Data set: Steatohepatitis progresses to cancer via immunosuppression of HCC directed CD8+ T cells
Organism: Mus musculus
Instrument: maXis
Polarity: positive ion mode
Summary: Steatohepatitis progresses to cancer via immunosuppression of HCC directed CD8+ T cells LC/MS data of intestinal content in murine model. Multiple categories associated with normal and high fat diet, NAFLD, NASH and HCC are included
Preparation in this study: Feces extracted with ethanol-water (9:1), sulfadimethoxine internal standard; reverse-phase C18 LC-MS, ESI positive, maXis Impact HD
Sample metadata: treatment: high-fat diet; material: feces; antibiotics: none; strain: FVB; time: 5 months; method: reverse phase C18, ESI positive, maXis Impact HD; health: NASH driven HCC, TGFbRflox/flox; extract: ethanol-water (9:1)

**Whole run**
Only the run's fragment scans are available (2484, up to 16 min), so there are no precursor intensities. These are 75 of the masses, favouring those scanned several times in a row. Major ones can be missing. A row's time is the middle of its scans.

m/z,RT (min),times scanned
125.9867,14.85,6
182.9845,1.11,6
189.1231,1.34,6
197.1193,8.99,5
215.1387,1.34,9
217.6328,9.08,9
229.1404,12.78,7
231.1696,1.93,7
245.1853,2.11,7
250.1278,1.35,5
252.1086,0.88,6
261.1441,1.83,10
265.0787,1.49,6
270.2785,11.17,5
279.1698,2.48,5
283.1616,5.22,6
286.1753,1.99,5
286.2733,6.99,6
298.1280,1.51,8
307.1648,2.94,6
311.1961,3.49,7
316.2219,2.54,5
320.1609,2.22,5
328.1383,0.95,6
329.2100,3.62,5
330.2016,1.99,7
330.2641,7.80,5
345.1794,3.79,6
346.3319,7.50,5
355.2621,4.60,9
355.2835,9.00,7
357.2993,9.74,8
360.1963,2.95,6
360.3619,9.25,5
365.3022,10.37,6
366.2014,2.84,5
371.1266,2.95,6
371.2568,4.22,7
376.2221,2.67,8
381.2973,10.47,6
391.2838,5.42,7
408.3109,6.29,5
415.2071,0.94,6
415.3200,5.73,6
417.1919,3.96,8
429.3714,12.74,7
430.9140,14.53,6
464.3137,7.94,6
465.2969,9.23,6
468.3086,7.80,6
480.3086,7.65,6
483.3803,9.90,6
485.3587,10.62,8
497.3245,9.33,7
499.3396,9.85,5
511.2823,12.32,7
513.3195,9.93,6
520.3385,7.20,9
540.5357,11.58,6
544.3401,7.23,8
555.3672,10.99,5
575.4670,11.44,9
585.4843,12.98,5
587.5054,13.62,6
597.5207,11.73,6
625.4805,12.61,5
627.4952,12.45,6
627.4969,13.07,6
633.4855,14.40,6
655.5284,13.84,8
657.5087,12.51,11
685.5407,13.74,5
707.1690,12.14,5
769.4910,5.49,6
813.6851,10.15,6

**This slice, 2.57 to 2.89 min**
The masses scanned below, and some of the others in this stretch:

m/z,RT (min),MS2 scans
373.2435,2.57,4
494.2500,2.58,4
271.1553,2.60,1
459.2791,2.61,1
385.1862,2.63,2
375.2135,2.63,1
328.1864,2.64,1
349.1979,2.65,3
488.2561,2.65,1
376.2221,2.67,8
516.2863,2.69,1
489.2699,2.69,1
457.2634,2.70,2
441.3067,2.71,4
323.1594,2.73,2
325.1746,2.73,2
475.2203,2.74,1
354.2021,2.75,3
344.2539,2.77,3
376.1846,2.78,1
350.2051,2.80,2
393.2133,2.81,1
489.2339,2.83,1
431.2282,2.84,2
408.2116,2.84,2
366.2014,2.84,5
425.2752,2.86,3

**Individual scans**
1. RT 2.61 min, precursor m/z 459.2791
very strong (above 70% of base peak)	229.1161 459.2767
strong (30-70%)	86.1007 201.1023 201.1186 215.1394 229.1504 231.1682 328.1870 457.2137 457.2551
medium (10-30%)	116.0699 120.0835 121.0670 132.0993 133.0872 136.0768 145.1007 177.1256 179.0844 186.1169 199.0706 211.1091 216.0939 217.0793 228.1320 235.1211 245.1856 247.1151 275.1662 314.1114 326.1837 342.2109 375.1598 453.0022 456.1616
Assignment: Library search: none. No confident formula. Low-mass fragments fit 145.1007 C11H13+, 116.0699 C5H10NO2+.

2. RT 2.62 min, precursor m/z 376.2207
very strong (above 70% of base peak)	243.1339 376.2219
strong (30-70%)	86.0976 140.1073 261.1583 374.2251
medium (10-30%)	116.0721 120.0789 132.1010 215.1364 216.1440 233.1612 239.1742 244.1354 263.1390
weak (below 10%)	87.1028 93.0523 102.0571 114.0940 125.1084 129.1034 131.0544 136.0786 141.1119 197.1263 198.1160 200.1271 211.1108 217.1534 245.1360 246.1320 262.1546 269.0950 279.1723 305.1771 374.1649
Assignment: Composition C20H30N3O4+; not identified further. This scan alone may not settle the call.

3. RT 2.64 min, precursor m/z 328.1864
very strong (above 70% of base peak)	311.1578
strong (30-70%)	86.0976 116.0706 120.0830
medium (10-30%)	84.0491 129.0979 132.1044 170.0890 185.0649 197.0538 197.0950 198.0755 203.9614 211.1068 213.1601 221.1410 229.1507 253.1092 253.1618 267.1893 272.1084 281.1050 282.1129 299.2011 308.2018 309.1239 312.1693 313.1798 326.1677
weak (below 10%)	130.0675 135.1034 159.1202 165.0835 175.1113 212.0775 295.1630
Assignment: Tentative composition C15H26N3O5+. Another ion of the same compound would help confirm this.

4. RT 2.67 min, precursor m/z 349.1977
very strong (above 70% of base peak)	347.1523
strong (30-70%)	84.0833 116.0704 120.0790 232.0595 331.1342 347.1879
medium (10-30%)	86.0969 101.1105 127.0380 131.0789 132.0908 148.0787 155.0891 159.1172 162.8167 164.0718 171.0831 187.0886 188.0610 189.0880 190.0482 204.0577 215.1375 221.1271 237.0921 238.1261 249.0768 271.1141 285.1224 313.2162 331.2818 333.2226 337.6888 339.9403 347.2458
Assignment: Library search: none. No confident formula. Low-mass fragments fit 159.1172 C12H15+, 116.0704 C5H10NO2+, 86.0969 C5H12N+.

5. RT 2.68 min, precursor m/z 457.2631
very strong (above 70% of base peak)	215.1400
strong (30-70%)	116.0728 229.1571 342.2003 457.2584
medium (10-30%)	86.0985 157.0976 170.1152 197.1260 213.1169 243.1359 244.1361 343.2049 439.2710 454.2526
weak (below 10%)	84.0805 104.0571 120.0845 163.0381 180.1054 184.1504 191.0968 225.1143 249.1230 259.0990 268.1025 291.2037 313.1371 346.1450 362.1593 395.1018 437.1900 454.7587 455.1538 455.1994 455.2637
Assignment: Tentative composition C21H37N4O7+. This scan alone may not settle the call.

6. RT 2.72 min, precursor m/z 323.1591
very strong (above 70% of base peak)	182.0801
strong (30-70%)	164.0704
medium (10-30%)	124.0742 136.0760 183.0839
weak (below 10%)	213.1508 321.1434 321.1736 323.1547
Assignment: Tentative composition C16H23N2O5+. This scan alone may not settle the call.

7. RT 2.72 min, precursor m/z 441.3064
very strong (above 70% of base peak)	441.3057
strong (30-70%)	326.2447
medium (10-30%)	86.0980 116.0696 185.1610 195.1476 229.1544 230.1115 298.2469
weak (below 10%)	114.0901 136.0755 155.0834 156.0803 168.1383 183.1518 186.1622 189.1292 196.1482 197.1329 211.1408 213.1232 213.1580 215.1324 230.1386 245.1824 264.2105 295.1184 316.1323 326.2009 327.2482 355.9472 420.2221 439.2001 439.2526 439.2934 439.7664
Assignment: Composition C22H41N4O5+; not identified further. This scan alone may not settle the call.

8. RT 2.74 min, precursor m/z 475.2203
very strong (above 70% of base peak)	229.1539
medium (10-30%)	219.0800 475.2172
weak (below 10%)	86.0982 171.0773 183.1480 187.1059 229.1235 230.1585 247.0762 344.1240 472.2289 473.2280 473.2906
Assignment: Tentative composition C20H35N4O7S+.
Peak assignments:
- m/z 475.2172 C20H35N4O7S+ (precursor)
- m/z 247.0762 C17H11O2+
- m/z 229.1539 C11H21N2O3+
- m/z 171.0773 C7H11N2O3+

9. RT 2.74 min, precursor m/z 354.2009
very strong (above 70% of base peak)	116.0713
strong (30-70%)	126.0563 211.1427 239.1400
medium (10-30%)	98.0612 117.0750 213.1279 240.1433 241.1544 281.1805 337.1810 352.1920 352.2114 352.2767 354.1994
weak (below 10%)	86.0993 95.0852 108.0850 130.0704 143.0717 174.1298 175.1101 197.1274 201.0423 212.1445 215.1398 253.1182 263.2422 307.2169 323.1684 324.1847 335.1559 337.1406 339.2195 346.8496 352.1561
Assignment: Tentative composition C17H28N3O5+. This scan alone may not settle the call.

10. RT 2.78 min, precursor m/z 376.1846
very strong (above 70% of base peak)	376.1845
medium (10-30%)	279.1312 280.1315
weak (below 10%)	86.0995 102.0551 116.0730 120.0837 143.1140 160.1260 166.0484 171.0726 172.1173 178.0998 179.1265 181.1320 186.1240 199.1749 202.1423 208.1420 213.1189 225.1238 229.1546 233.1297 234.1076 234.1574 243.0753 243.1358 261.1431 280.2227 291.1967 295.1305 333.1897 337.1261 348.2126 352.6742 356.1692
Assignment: Tentative composition C19H26N3O5+. This scan alone may not settle the call.

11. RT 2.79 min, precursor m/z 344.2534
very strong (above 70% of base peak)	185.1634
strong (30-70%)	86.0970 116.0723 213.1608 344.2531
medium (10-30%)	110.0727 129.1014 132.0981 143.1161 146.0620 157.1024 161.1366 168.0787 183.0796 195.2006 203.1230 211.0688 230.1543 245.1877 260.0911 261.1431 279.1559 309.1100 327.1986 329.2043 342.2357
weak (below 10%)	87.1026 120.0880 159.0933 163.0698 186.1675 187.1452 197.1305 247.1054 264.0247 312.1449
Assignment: Composition C17H34N3O4+; not identified further. This scan alone may not settle the call.

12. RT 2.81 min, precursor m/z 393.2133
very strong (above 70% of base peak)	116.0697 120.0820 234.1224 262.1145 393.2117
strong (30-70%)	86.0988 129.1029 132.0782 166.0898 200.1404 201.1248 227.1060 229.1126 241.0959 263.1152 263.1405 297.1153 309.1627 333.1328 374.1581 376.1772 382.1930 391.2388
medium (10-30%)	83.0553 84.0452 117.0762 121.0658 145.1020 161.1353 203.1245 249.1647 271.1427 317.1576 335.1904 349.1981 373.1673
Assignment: Tentative composition C19H29N4O5+. This scan alone may not settle the call.

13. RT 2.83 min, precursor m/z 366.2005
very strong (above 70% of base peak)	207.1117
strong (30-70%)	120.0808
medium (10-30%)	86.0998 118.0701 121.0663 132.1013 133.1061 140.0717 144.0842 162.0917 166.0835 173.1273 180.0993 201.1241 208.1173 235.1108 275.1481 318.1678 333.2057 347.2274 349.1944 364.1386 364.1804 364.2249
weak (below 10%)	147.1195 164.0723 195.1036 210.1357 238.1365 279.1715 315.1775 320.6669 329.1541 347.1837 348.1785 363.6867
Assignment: C18H28N3O5+; most likely C18H27N3O5 as [M+H]+. No structure assigned.

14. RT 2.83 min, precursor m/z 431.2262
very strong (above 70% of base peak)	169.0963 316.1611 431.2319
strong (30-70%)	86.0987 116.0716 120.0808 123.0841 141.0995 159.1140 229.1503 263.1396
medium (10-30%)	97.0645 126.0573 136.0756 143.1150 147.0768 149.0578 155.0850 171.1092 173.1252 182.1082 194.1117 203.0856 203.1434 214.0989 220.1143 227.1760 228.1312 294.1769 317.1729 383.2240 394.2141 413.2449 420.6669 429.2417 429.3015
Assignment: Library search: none. No confident formula. Losses from the precursor: CH4S to 383.2240. Low-mass fragments fit 155.0850 C12H11+, 147.0768 C5H11N2O3+, 136.0756 C8H10NO+, 120.0808 C8H10N+.

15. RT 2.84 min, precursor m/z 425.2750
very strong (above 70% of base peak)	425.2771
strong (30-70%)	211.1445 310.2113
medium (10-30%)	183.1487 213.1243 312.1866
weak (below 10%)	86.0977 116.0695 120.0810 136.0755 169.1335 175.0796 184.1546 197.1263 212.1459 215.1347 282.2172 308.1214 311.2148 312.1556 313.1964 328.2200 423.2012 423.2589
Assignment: C21H37N4O5+; most likely C21H36N4O5 as [M+H]+. No structure assigned.
Peak assignments:
- m/z 425.2771 C21H37N4O5+ (precursor)
- m/z 312.1556 C14H22N3O5+
- m/z 310.2113 C16H28N3O3+
- m/z 282.2172 C15H28N3O2+
- m/z 213.1243 C10H17N2O3+
- m/z 211.1445 C11H19N2O2+
- m/z 183.1487 C10H19N2O+
- m/z 169.1335 C9H17N2O+
- m/z 136.0755 C8H10NO+
- m/z 120.0810 C8H10N+
Ranked candidates for C21H36N4O5 [M+H]+:
- 0.07 CC(C)CC(N)C(=O)N1CCCC1C(=O)NC(C(=O)N1CCCC1C(=O)O)C(C)C (in silico)
- 0.05 CCC(C)C(N)C(=O)N1CCCC1C(=O)NC(C(=O)N1CCCC1C(=O)O)C(C)C (in silico)
- 0.88 not listed

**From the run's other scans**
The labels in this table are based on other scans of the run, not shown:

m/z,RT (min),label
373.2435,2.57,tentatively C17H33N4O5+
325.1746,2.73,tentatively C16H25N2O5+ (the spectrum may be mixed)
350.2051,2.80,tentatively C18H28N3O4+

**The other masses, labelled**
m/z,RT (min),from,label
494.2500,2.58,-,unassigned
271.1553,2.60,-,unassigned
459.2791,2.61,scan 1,unassigned
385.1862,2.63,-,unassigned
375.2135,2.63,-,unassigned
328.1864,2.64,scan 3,tentatively C15H26N3O5+
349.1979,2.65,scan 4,unassigned
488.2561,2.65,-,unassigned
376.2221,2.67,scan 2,probably C20H30N3O4+
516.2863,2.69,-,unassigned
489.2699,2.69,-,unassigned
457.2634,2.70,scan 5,tentatively C21H37N4O7+
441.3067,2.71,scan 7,probably C22H41N4O5+
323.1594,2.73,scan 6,tentatively C16H23N2O5+
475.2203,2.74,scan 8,tentatively C20H35N4O7S+
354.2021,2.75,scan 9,tentatively C17H28N3O5+
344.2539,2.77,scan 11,probably C17H34N3O4+
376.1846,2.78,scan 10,tentatively C19H26N3O5+
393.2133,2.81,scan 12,tentatively C19H29N4O5+
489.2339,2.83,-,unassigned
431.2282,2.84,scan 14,unassigned
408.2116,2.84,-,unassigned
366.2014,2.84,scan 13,probably C18H27N3O5 [M+H]+
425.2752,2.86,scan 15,probably C21H36N4O5 [M+H]+